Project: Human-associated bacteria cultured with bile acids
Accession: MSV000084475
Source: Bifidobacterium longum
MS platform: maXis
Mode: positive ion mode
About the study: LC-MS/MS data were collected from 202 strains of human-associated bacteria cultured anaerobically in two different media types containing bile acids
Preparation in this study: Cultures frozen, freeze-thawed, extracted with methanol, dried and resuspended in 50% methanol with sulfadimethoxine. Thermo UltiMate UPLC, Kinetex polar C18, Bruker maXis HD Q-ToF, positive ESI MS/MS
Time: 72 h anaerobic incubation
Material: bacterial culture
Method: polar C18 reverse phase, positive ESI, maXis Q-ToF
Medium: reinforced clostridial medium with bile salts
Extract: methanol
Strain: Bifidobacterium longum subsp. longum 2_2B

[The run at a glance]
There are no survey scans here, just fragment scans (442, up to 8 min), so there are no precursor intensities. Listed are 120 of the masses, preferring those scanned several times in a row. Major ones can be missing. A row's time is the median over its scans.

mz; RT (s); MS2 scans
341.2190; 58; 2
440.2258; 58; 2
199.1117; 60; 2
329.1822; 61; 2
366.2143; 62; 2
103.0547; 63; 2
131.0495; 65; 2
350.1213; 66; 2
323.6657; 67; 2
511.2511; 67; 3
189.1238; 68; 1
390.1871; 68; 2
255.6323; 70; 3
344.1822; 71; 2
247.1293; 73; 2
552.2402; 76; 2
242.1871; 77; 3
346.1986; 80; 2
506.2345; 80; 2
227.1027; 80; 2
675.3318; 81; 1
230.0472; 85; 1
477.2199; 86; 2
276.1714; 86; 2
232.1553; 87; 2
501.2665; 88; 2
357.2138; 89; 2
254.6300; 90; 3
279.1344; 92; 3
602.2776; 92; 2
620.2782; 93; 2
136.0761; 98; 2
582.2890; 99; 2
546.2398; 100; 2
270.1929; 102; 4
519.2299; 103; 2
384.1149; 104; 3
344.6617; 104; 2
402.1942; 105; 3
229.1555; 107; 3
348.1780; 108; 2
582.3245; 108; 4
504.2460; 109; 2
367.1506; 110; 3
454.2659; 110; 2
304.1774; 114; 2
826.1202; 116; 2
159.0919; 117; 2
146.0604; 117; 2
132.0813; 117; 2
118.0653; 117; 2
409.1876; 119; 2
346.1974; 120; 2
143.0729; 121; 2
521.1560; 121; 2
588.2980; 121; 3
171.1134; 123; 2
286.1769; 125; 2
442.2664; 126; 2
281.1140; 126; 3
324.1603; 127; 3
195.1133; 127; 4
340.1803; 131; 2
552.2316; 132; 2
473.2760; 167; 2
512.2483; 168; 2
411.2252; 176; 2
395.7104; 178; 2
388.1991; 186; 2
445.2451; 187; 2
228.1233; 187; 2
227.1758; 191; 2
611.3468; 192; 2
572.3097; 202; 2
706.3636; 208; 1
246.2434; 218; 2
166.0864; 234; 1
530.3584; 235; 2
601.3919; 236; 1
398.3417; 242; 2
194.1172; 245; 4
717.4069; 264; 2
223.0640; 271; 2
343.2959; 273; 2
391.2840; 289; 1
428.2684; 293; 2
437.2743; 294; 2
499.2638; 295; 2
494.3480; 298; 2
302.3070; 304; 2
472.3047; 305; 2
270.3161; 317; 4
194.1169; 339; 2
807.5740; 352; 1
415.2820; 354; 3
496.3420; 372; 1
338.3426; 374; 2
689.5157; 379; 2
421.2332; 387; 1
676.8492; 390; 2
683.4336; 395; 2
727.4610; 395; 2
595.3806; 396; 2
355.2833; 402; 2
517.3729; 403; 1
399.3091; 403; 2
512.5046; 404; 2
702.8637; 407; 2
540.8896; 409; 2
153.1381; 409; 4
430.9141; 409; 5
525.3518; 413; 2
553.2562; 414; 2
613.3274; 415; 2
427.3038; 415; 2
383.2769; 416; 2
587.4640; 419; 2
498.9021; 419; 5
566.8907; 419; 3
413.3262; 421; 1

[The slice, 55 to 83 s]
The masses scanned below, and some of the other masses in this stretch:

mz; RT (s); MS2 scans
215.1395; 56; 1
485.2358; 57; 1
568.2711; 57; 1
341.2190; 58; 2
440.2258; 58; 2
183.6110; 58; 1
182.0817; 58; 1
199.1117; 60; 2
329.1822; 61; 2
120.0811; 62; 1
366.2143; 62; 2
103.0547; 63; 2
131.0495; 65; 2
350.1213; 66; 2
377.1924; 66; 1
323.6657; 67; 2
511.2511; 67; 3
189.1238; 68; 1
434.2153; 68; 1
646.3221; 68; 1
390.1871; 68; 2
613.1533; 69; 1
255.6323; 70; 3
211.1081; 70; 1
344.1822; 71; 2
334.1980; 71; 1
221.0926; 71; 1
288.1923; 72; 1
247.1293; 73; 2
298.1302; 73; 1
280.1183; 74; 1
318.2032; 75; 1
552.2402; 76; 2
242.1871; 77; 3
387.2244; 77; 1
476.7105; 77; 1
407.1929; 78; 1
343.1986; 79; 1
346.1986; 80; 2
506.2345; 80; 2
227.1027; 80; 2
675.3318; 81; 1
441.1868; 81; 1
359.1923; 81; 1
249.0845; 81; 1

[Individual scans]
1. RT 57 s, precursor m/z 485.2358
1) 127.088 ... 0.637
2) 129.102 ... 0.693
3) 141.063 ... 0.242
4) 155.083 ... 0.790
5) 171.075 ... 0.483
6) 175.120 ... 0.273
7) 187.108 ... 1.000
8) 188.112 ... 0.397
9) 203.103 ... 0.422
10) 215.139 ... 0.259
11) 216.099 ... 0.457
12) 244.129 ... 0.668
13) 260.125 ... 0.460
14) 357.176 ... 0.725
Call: Tentative composition C20H33N6O8+.
Chance of each structure for C20H32N6O8 [M+H]+:
11% NC(=O)CCC(N)C(=O)N1CCCC1C(=O)NCC(=O)N1CCCC1C(=O)NC(CO)C(=O)O (in silico)
89% something else
Assigned peaks:
129.102: C6H13N2O+
171.075: C5H9N5O2+•
187.108: C8H15N2O3+
203.103: C8H15N2O4+
215.139: C10H19N2O3+
216.099: C8H14N3O4+
244.129: C10H18N3O4+
260.125: C10H18N3O5+
357.176: C15H25N4O6+

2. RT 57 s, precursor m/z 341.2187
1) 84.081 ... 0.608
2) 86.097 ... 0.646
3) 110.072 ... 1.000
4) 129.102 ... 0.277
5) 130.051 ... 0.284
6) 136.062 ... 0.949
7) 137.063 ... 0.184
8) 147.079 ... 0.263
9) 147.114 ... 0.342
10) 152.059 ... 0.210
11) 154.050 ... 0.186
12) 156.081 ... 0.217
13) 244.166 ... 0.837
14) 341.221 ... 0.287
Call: [M+H]+ of C16H28N4O4; probably prolylprolyllysine, NCCCCC(NC(=O)C1CCCN1C(=O)C1CCCN1)C(=O)O or a near isomer. A better scan would help confirm this.
Chance of each structure for C16H28N4O4 [M+H]+:
32% prolylprolyllysine, NCCCCC(NC(=O)C1CCCN1C(=O)C1CCCN1)C(=O)O
68% something else
Assigned peaks:
84.081: C5H10N+
86.097: C5H12N+
110.072: C5H8N3+
129.102: C6H13N2O+
136.062: C7H8N2O+•
147.079: C8H9N3+•
147.114: C6H15N2O2+
152.059: C7H8N2O2+•
154.050: C7H8NO3+
156.081: C11H10N+
244.166: C11H22N3O3+ (loss of C5H7NO)
341.221: C16H29N4O4+ (precursor)

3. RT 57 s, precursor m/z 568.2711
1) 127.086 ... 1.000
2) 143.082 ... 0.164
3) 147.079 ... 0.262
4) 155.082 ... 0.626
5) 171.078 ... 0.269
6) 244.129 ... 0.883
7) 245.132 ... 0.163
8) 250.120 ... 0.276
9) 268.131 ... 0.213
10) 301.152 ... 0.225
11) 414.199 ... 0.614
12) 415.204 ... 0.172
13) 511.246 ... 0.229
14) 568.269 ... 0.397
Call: C24H38N7O9+; most likely C24H37N7O9 as [M+H]+. No structure assigned.
Chance of each structure for C24H37N7O9 [M+H]+:
11% NCC(=O)N1CCCC1C(=O)N1CC(O)CC1C(=O)NCC(=O)N1CCCC1C(=O)NC(CCC(N)=O)C(=O)O (in silico)
89% something else
Assigned peaks:
127.086: C6H11N2O+
143.082: C6H11N2O2+
147.079: C8H9N3+•
155.082: C7H11N2O2+
268.131: C13H14N7+
301.152: C12H21N4O5+
414.199: C17H28N5O7+
568.269: C24H38N7O9+ (precursor)

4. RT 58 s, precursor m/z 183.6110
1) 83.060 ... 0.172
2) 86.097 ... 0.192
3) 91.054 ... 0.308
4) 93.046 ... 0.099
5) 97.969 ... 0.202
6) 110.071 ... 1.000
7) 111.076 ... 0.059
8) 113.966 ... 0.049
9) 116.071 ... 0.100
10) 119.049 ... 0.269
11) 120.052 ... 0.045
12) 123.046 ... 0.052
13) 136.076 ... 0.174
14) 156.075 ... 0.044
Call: No annotation.

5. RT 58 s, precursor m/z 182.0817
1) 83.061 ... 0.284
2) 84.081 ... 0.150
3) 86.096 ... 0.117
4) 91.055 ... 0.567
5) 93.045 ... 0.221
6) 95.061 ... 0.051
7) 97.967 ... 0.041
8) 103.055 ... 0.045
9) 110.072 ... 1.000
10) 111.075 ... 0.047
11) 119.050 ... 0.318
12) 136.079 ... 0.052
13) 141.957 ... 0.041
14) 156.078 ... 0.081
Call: C9H12NO3+; most likely C9H11NO3 as [M+H]+. No structure assigned.
Chance of each structure for C9H11NO3 [M+H]+:
37% Tyrosine, NC(Cc1ccc(O)cc1)C(=O)O
10% o-Tyrosine, NC(Cc1ccccc1O)C(=O)O
53% something else
Assigned peaks:
84.081: C5H10N+ (loss of C4H2O3)
91.055: C7H7+ (loss of C2H5NO3)

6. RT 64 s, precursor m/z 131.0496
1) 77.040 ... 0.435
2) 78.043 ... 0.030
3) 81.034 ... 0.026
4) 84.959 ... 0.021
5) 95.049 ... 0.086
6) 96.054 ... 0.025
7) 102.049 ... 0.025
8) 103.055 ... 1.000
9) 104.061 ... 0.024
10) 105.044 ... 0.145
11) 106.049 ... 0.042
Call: The ion is C9H7O+. A better scan would help confirm this.
Assigned peaks:
103.055: C8H7+ (loss of CO)

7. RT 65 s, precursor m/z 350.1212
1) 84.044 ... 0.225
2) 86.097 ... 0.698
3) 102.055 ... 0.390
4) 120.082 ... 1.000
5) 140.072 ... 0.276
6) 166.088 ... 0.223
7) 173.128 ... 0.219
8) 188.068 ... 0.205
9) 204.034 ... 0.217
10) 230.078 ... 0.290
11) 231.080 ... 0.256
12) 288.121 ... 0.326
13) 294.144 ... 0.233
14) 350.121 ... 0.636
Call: Tentative composition C15H21NNaO7+. A better scan would help confirm this.

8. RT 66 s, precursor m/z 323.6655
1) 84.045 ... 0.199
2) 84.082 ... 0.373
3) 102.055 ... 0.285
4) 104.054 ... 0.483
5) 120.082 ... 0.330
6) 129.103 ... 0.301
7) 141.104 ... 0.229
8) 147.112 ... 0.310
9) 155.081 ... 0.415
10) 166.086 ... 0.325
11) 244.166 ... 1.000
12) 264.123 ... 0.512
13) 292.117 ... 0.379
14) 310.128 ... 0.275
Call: By mass alone: 102.055 C4H8NO2+, 84.045 C4H6NO+.

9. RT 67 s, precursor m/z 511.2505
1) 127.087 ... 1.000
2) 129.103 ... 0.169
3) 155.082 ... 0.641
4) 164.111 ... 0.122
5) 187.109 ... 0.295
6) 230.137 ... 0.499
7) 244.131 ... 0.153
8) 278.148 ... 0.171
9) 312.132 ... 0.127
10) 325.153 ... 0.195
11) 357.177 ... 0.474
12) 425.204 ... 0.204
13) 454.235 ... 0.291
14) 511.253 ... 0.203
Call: [M+H]+ of C22H34N6O8; a weak lead is CC(NC(=O)C1CCCN1C(=O)CNC(=O)C1CC(O)CN1C(=O)C1CCCN1C(=O)CN)C(=O)O or something close to it.
Assigned peaks:
127.087: C6H11N2O+
129.103: C6H13N2O+
155.082: C7H11N2O2+
187.109: C8H15N2O3+
325.153: C19H21N2O3+
357.177: C15H25N4O6+
511.253: C22H35N6O8+ (precursor)

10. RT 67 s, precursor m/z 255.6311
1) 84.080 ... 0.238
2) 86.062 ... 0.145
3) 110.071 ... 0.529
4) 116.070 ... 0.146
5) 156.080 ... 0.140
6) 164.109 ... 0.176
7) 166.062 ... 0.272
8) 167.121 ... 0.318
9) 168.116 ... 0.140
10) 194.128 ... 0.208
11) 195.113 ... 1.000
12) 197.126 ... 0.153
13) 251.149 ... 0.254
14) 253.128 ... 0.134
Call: Unknown.

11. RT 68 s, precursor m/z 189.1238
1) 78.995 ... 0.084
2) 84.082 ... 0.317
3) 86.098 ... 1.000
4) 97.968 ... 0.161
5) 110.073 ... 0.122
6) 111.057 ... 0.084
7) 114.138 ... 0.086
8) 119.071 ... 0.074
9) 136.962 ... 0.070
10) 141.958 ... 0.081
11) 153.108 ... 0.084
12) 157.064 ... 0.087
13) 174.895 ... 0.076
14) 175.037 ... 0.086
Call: Tentative composition C8H17N2O3+. Some main peaks are unassigned, so the spectrum may be mixed.

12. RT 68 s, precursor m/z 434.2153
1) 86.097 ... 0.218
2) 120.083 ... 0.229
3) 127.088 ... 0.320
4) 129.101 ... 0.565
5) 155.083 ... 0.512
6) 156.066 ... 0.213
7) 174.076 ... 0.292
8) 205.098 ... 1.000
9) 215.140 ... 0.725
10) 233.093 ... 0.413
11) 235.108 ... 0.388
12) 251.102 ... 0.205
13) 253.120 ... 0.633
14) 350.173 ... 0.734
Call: By mass alone: 156.066 C7H10NO3+, 86.097 C5H12N+.

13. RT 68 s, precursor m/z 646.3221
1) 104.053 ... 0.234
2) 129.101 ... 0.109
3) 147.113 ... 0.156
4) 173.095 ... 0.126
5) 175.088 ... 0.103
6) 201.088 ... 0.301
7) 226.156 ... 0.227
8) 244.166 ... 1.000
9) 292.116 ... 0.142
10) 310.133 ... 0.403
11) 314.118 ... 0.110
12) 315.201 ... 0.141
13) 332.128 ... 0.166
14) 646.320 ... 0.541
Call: [M+H]+ of C27H47N7O9S; a weak lead is CSCCC(NC(=O)C(C)NC(=O)C(N)CCC(=O)O)C(=O)NC(C)C(=O)N1CCCC1C(=O)NC(CCCCN)C(=O)O or something close to it. A better scan would help confirm this.
Assigned peaks:
104.053: C4H10NS+
129.101: C6H13N2O+
147.113: C6H15N2O2+
173.095: C10H11N3+•
244.166: C11H22N3O3+
646.320: C27H48N7O9S+ (precursor)

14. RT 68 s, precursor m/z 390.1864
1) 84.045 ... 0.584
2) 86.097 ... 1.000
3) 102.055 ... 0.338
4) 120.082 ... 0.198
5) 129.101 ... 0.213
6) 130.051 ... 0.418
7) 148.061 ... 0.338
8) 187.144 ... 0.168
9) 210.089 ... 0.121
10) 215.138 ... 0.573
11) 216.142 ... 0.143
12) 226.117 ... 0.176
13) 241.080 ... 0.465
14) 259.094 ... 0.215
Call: [M+H]+ of C16H27N3O8; a weak lead is Glu-Leu-Glu, CC(C)CC(NC(=O)C(N)CCC(=O)O)C(=O)NC(CCC(=O)O)C(=O)O or something close to it. Class: Polypeptides. A better scan would help confirm this.
Assigned peaks:
84.045: C4H6NO+
86.097: C5H12N+
102.055: C4H8NO2+
120.082: C8H10N+
148.061: C5H10NO4+
187.144: C9H19N2O2+
210.089: C11H14O4+•
215.138: C10H19N2O3+
259.094: C13H13N3O3+•

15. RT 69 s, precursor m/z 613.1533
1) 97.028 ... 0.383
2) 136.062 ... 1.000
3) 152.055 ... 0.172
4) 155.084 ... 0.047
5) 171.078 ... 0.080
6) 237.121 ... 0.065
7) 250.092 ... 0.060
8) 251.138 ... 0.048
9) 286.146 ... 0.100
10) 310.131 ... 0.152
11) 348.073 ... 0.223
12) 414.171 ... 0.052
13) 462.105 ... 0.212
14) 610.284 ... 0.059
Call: C20H26N10O11P+; most likely C20H25N10O11P as [M+H]+. No structure assigned.
Chance of each structure for C20H25N10O11P [M+H]+:
22% Nc1nc2c(ncn2C2OC(COP(=O)(O)OC3C(CO)OC(n4cnc5c(N)ncnc54)C3O)C(O)C2O)c(=O)[nH]1
15% Nc1nc2c(ncn2C2OC(CO)C(O)C2OP(=O)(O)OCC2OC(n3cnc4c(N)ncnc43)C(O)C2O)c(=O)[nH]1
9% Nc1nc2c(ncn2C2OC(CO)C(OP(=O)(O)OCC3OC(n4cnc5c(N)ncnc54)C(O)C3O)C2O)c(=O)[nH]1
4% COC1OC(n2cnc3c(N)ncnc32)C(O)C1OP(=O)(O)OCC1OC(n2cnc3c(=O)[nH]c(N)nc32)C(O)C1O
3% COC1OC(n2cnc3c(=O)[nH]c(N)nc32)C(O)C1OP(=O)(O)OCC1OC(n2cnc3c(N)ncnc32)C(O)C1O
47% something else
Assigned peaks:
97.028: C5H5O2+
136.062: C5H6N5+
152.055: C4H10NO5+
171.078: C5H16O4P+
462.105: C16H17N9O6P+

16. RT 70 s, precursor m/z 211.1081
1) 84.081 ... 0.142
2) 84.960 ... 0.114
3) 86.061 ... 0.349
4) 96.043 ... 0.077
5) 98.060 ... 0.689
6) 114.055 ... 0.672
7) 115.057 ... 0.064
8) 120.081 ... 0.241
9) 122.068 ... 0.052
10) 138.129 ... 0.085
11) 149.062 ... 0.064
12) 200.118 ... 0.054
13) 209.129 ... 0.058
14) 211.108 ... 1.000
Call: The ion is C10H15N2O3+. A better scan would help confirm this.
Chance of each structure for C10H14N2O3 [M+H]+:
12% Cyclic-Pro-hyp, O=C1C2CC(O)CN2C(=O)C2CCCN12
88% something else
Assigned peaks:
84.081: C5H10N+
98.060: C5H8NO+
114.055: C5H8NO2+ (loss of C5H7NO)
120.081: C8H10N+ (loss of C2H5NO3)
211.108: C10H15N2O3+ (precursor)

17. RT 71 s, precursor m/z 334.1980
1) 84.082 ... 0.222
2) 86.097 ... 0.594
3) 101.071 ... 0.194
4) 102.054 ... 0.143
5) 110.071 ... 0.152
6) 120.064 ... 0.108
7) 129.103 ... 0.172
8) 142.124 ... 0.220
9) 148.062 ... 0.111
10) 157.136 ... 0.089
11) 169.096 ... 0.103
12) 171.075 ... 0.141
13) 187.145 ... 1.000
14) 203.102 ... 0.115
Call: C14H28N3O6+; most likely C14H27N3O6 as [M+H]+. No structure assigned.
Chance of each structure for C14H27N3O6 [M+H]+:
15% Leu-Thr-Thr, CC(C)CC(N)C(=O)NC(C(=O)NC(C(=O)O)C(C)O)C(C)O
9% Ile-Thr-Thr, CCC(C)C(N)C(=O)NC(C(=O)NC(C(=O)O)C(C)O)C(C)O
76% something else
Assigned peaks:
84.082: C5H10N+
86.097: C5H12N+
101.071: C4H9N2O+
102.054: C4H8NO2+
110.071: C5H8N3+
129.103: C6H13N2O+
169.096: C8H13N2O2+
203.102: C8H15N2O4+

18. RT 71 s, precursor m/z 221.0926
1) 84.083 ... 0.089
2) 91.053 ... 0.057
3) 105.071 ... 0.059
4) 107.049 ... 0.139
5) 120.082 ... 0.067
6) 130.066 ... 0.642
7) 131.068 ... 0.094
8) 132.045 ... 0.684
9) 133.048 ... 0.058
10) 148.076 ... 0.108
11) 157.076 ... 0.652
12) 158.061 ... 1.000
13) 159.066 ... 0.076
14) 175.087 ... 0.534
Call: The ion is C11H13N2O3+. A better scan would help confirm this.
Assigned peaks:
105.071: C8H9+
107.049: C7H7O+
132.045: C8H6NO+ (loss of C3H7NO2)
148.076: C9H10NO+ (loss of C2H3NO2)
157.076: C10H9N2+ (loss of CH2O2 + H2O)
175.087: C10H11N2O+ (loss of CH2O2)

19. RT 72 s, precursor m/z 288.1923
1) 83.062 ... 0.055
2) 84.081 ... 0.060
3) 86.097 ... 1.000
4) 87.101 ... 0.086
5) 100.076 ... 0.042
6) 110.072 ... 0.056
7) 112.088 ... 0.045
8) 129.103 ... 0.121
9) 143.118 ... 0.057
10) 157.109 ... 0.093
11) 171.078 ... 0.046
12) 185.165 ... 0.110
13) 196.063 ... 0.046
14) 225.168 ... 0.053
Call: C13H26N3O4+; most likely C13H25N3O4 as [M+H]+. No structure assigned.
Chance of each structure for C13H25N3O4 [M+H]+:
15% Leu-Gly-Val, CC(C)CC(N)C(=O)NCC(=O)NC(C(=O)O)C(C)C
3% Ile-Gly-Val, CCC(C)C(N)C(=O)NCC(=O)NC(C(=O)O)C(C)C
82% something else
Assigned peaks:
84.081: C5H10N+
86.097: C5H12N+
100.076: C5H10NO+
110.072: C5H8N3+
112.088: C5H10N3+
129.103: C6H13N2O+
143.118: C7H15N2O+
185.165: C10H21N2O+

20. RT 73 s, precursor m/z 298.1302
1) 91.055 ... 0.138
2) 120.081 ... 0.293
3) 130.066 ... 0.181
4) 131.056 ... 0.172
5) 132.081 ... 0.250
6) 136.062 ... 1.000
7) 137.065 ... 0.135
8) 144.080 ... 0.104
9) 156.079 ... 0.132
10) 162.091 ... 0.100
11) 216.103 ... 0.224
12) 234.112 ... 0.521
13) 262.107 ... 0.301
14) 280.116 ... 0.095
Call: C14H20NO6+; most likely C14H19NO6 as [M+H]+. No structure assigned. Class: Carboxylic acids and derivatives.
Chance of each structure for C14H19NO6 [M+H]+:
38% O=C(O)C(Cc1ccccc1)NCC1(O)OCC(O)C1O
3% O=CC(O)C(O)C(O)CNC(Cc1ccccc1)C(=O)O (in silico)
59% something else
Assigned peaks:
91.055: C7H7+
120.081: C8H10N+
132.081: C9H10N+
144.080: C10H10N+
162.091: C10H12NO+
216.103: C13H14NO2+
234.112: C13H16NO3+ (loss of CH2O2 + H2O)
262.107: C14H16NO4+ (loss of 2 H2O)

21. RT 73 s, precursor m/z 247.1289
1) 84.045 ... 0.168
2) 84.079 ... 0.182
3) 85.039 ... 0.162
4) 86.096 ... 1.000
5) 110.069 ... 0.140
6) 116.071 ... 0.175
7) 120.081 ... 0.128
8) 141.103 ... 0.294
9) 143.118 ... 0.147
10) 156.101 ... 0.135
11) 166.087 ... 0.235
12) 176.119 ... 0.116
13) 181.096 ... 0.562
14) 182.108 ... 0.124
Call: Tentative composition C10H19N2O5+.
Chance of each structure for C10H18N2O5 [M+H]+:
6% Leu-Asp, CC(C)CC(N)C(=O)NC(CC(=O)O)C(=O)O
5% aspartylleucine, CC(C)CC(NC(=O)C(N)CC(=O)O)C(=O)O
4% Asp-Ile, CCC(C)C(NC(=O)C(N)CC(=O)O)C(=O)O
85% something else
Assigned peaks:
84.045: C4H6NO+
85.039: C3H5N2O+
86.096: C5H12N+
116.071: C5H10NO2+
120.081: C8H10N+
141.103: C7H13N2O+
143.118: C7H15N2O+
156.101: C8H14NO2+ (loss of C2H5NO3)
166.087: C9H12NO2+

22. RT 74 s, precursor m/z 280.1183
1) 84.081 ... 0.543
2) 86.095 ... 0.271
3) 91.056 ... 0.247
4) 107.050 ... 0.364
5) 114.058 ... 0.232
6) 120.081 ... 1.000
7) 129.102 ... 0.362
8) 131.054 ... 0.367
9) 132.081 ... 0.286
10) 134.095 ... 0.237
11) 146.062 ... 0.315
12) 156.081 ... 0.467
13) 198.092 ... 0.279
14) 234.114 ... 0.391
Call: Appears at about the same time as scan 20, and the two masses fit one molecule, C14H19NO6, as [M+H]+ there and [M+H-H2O]+ here. That would make the ion C14H18NO5+.

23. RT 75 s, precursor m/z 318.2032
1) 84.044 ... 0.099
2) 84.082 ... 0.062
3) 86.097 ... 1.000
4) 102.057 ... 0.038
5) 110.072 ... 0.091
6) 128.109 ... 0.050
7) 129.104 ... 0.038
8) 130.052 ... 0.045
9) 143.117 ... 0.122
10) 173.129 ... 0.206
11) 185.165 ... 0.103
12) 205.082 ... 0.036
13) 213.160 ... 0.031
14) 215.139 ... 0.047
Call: C14H28N3O5+; most likely C14H27N3O5 as [M+H]+. No structure assigned.
Chance of each structure for C14H27N3O5 [M+H]+:
7% Val-Leu-Ser, CC(C)CC(NC(=O)C(N)C(C)C)C(=O)NC(CO)C(=O)O
4% Leu-Ser-Val, CC(C)CC(N)C(=O)NC(CO)C(=O)NC(C(=O)O)C(C)C
4% Ser-Leu-Val, CC(C)CC(NC(=O)C(N)CO)C(=O)NC(C(=O)O)C(C)C
3% Val-Ile-Ser, CCC(C)C(NC(=O)C(N)C(C)C)C(=O)NC(CO)C(=O)O
82% something else
Assigned peaks:
84.044: C4H6NO+
86.097: C5H12N+
110.072: C5H8N3+
143.117: C7H15N2O+
173.129: C8H17N2O2+
185.165: C10H21N2O+
215.139: C10H19N2O3+

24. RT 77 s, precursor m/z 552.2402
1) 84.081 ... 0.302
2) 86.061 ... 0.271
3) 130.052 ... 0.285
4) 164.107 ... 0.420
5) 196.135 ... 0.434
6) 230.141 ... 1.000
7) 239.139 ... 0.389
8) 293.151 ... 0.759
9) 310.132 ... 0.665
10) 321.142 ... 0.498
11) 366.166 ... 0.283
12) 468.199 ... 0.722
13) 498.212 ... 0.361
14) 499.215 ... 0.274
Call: C22H38N3O13+; most likely C22H37N3O13 as [M+H]+. No structure assigned. A better scan would help confirm this.
Assigned peaks:
84.081: C5H10N+
86.061: C4H8NO+
130.052: C8H6N2+•
164.107: C10H14NO+
230.141: C14H18N2O+•
239.139: C12H19N2O3+
293.151: C15H21N2O4+
366.166: C19H26O7+•
468.199: C21H30N3O9+
499.215: C19H35N2O13+ (loss of C3H3N)

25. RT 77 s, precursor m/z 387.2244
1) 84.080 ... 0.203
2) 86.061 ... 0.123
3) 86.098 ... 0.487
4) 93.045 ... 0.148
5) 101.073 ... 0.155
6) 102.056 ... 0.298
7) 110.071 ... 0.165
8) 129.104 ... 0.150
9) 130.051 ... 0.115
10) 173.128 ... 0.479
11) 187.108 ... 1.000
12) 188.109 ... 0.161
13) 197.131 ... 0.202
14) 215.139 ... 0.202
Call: Tentative composition C17H31N4O6+.
Assigned peaks:
84.080: C5H10N+
86.061: C4H8NO+
93.045: C5H5N2+
102.056: C4H8NO2+
110.071: C5H8N3+
130.051: C5H8NO3+
173.128: C8H17N2O2+
187.108: C8H15N2O3+
215.139: C10H19N2O3+

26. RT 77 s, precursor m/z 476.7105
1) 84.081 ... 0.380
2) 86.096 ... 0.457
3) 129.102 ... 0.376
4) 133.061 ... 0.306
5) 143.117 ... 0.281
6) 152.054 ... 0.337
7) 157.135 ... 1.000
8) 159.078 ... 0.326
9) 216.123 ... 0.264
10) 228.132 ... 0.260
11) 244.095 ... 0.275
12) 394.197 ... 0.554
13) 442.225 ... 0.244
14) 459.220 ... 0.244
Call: By mass alone: 86.096 C5H12N+, 84.081 C5H10N+.

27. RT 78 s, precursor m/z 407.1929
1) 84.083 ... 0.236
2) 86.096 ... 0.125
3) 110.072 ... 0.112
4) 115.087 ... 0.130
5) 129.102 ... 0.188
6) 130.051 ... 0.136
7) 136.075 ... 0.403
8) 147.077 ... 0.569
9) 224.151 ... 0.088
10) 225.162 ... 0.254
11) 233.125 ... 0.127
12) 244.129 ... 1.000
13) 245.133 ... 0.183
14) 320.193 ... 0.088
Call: Tentative composition C19H27N4O6+.
Chance of each structure for C19H26N4O6 [M+H]+:
22% Tyr-Pro-Gln, NC(=O)CCC(NC(=O)C1CCCN1C(=O)C(N)Cc1ccc(O)cc1)C(=O)O
78% something else
Assigned peaks:
86.096: C5H12N+
110.072: C5H8N3+
115.087: C5H11N2O+
129.102: C6H13N2O+
130.051: C5H8NO3+
136.075: C8H10NO+
147.077: C5H11N2O3+
233.125: C8H17N4O4+
244.129: C10H18N3O4+

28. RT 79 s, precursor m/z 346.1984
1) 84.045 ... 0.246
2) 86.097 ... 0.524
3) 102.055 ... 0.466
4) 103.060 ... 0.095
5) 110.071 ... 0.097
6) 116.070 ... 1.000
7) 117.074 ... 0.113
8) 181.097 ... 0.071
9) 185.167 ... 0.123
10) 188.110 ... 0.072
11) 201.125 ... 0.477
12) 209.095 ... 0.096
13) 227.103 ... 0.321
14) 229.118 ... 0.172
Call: C15H28N3O6+; most likely C15H27N3O6 as [M+H]+. No structure assigned.
Assigned peaks:
84.045: C4H6NO+
86.097: C5H12N+
102.055: C4H8NO2+
110.071: C5H8N3+
116.070: C5H10NO2+
181.097: C9H13N2O2+
201.125: C9H17N2O3+
227.103: C10H15N2O4+
229.118: C10H17N2O4+

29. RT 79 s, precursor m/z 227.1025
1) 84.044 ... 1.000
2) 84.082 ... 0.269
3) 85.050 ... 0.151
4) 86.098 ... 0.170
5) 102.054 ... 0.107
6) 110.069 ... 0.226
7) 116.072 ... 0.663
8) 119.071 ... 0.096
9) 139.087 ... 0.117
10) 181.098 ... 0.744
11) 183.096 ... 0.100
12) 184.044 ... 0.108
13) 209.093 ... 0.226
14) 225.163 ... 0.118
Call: C10H15N2O4+; most likely C10H14N2O4 as [M+H]+. No structure assigned.
Assigned peaks:
84.044: C4H6NO+
116.072: C5H10NO2+
139.087: C7H11N2O+ (loss of C3H4O3)
181.098: C9H13N2O2+ (loss of CH2O2)
209.093: C10H13N2O3+ (loss of H2O)

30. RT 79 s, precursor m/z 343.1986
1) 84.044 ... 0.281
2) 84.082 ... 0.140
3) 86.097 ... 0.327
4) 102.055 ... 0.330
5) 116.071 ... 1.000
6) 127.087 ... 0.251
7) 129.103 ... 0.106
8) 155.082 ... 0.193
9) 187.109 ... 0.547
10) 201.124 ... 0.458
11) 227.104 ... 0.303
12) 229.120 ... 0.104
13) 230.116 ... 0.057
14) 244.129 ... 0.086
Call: C15H27N4O5+; most likely C15H26N4O5 as [M+H]+. No structure assigned.
Assigned peaks:
84.044: C4H6NO+
86.097: C5H12N+
102.055: C4H8NO2+
116.071: C5H10NO2+
127.087: C6H11N2O+
129.103: C6H13N2O+
155.082: C7H11N2O2+
187.109: C8H15N2O3+
201.124: C9H17N2O3+
227.104: C13H13N3O+•
229.120: C13H15N3O+•
244.129: C10H18N3O4+ (loss of C5H9NO)

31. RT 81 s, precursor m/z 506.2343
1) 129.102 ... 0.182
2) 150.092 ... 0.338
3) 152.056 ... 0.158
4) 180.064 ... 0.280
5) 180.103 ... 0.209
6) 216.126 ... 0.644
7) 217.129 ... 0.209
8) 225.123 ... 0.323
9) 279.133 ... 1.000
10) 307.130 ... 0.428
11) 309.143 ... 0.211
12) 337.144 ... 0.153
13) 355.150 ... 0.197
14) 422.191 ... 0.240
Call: C21H36N3O11+; most likely C21H35N3O11 as [M+H]+. No structure assigned.
Chance of each structure for C21H35N3O11 [M+H]+:
13% CC(C)C(NCC(=O)C(O)C(O)C(O)CO)C(=O)NC(CCC(=O)O)C(=O)N1CCCC1C(=O)O (in silico)
87% something else
Assigned peaks:
129.102: C6H13N2O+
150.092: C9H12NO+
152.056: C4H10NO5+
180.103: C10H14NO2+
216.126: C13H16N2O+•
225.123: C11H17N2O3+
279.133: C14H19N2O4+
309.143: C15H21N2O5+
355.150: C16H23N2O7+
422.191: C20H28N3O7+

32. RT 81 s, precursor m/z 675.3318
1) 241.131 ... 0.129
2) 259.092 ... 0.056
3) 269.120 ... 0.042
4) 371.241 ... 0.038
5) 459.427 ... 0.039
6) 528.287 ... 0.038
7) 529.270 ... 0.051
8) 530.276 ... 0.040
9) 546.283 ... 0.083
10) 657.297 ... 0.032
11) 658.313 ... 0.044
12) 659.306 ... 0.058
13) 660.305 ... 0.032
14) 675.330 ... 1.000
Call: C27H47N8O12+; most likely C27H46N8O12 as [M+H]+. No structure assigned. A better scan would help confirm this.
Chance of each structure for C27H46N8O12 [M+H]+:
12% CC(C)CC(NC(=O)C(CCC(=O)O)NC(=O)C(N)CCCN=C(N)N)C(=O)NC(CCC(=O)O)C(=O)NC(CCC(=O)O)C(=O)O
3% CCC(C)C(NC(=O)C(CCC(=O)O)NC(=O)C(N)CCCNC(=N)N)C(=O)NC(CCC(=O)O)C(=O)NC(CCC(=O)O)C(=O)O (in silico)
85% something else
Assigned peaks:
269.120: C6H17N6O6+
528.287: C20H42N5O11+
530.276: C18H40N7O11+
657.297: C27H43N7O12+•
660.305: C26H44N8O12+•
675.330: C27H47N8O12+ (precursor)

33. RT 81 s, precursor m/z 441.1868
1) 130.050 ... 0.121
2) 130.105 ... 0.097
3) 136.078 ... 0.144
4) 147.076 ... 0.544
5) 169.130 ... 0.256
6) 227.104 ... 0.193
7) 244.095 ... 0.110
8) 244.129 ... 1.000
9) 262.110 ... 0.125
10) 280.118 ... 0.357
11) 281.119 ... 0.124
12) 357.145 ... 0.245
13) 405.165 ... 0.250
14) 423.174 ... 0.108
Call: Tentative composition C20H29N2O9+.
Chance of each structure for C20H28N2O9 [M+H]+:
12% O=C(CNC(Cc1ccc(O)cc1)C(=O)N1CCCC1C(=O)O)C(O)C(O)C(O)CO (in silico)
88% something else
Assigned peaks:
130.050: C5H8NO3+
147.076: C5H11N2O3+
227.104: C10H15N2O4+
244.095: C14H14NO3+
262.110: C17H14N2O+•
280.118: C14H18NO5+
357.145: C19H21N2O5+
405.165: C20H25N2O7+ (loss of 2 H2O)
423.174: C20H27N2O8+ (loss of H2O)

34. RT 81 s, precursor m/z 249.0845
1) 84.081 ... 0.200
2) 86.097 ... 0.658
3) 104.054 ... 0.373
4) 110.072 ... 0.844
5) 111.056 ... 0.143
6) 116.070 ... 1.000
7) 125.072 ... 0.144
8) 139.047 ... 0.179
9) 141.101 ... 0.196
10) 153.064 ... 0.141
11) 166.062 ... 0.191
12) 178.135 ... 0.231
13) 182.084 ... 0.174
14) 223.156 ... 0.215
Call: Appears at about the same time as scan 29, and the two masses fit one molecule, C10H14N2O4, as [M+H]+ there and [M+Na]+ here. That would make the ion C10H14N2NaO4+.
Assigned peaks:
84.081: C5H10N+
86.097: C5H12N+
111.056: C5H7N2O+
116.070: C5H10NO2+
125.072: C6H9N2O+
139.047: C4H8N2NaO2+
153.064: C5H10N2NaO2+ (loss of C5H4O2)

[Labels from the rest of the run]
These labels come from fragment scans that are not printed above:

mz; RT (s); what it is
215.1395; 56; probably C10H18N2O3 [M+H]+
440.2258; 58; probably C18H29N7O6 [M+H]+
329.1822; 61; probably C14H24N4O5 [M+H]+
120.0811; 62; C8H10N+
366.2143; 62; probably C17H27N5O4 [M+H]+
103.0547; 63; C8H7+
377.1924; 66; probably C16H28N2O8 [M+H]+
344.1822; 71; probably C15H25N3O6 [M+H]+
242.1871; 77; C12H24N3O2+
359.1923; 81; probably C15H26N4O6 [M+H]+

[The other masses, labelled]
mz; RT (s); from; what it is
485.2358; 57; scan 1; tentatively C20H33N6O8+
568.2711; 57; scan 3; probably C24H37N7O9 [M+H]+
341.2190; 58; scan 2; likely prolylprolyllysine or an isomer, C16H28N4O4 [M+H]+
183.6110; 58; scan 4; not assigned
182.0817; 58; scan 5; probably C9H11NO3 [M+H]+
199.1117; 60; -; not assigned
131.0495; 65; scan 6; probably C9H7O+
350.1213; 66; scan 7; tentatively C15H21NNaO7+
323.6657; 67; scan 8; not assigned
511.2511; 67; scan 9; tentatively CC(NC(=O)C1CCCN1C(=O)CNC(=O)C1CC(O)CN1C(=O)C1CCCN1C(=O)CN)C(=O)O or an isomer, C22H34N6O8 [M+H]+
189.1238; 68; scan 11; tentatively C8H17N2O3+ (the spectrum may be mixed)
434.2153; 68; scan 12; not assigned
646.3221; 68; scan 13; tentatively CSCCC(NC(=O)C(C)NC(=O)C(N)CCC(=O)O)C(=O)NC(C)C(=O)N1CCCC1C(=O)NC(CCCCN)C(=O)O or an isomer, C27H47N7O9S [M+H]+
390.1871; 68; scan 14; tentatively Glu-Leu-Glu or an isomer, C16H27N3O8 [M+H]+
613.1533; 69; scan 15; probably C20H25N10O11P [M+H]+
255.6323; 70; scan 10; not assigned
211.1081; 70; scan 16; probably C10H15N2O3+
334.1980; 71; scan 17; probably C14H27N3O6 [M+H]+
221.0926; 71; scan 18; probably C11H13N2O3+
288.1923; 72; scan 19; probably C13H25N3O4 [M+H]+
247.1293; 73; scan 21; tentatively C10H19N2O5+
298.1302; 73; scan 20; probably C14H19NO6 [M+H]+
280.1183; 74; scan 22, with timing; probably [M+H-H2O]+ of the molecule that gives 298.1302 (C14H19NO6)
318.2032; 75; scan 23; probably C14H27N3O5 [M+H]+
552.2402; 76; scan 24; probably C22H37N3O13 [M+H]+
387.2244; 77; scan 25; tentatively C17H31N4O6+
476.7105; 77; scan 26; not assigned
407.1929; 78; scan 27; tentatively C19H27N4O6+
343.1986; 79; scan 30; probably C15H26N4O5 [M+H]+
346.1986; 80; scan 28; probably C15H27N3O6 [M+H]+
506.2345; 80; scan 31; probably C21H35N3O11 [M+H]+
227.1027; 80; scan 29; probably C10H14N2O4 [M+H]+
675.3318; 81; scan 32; probably C27H46N8O12 [M+H]+
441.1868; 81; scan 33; tentatively C20H29N2O9+
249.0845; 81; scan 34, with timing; probably [M+Na]+ of the molecule that gives 227.1027 (C10H14N2O4)

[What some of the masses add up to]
- At 73 s, 2 masses probably come from one molecule, C14H19NO6: 298.1302 [M+H]+ and 280.1183 [M+H-H2O]+.
- At 80 s, 2 masses probably come from one molecule, C10H14N2O4: 227.1027 [M+H]+ and 249.0845 [M+Na]+.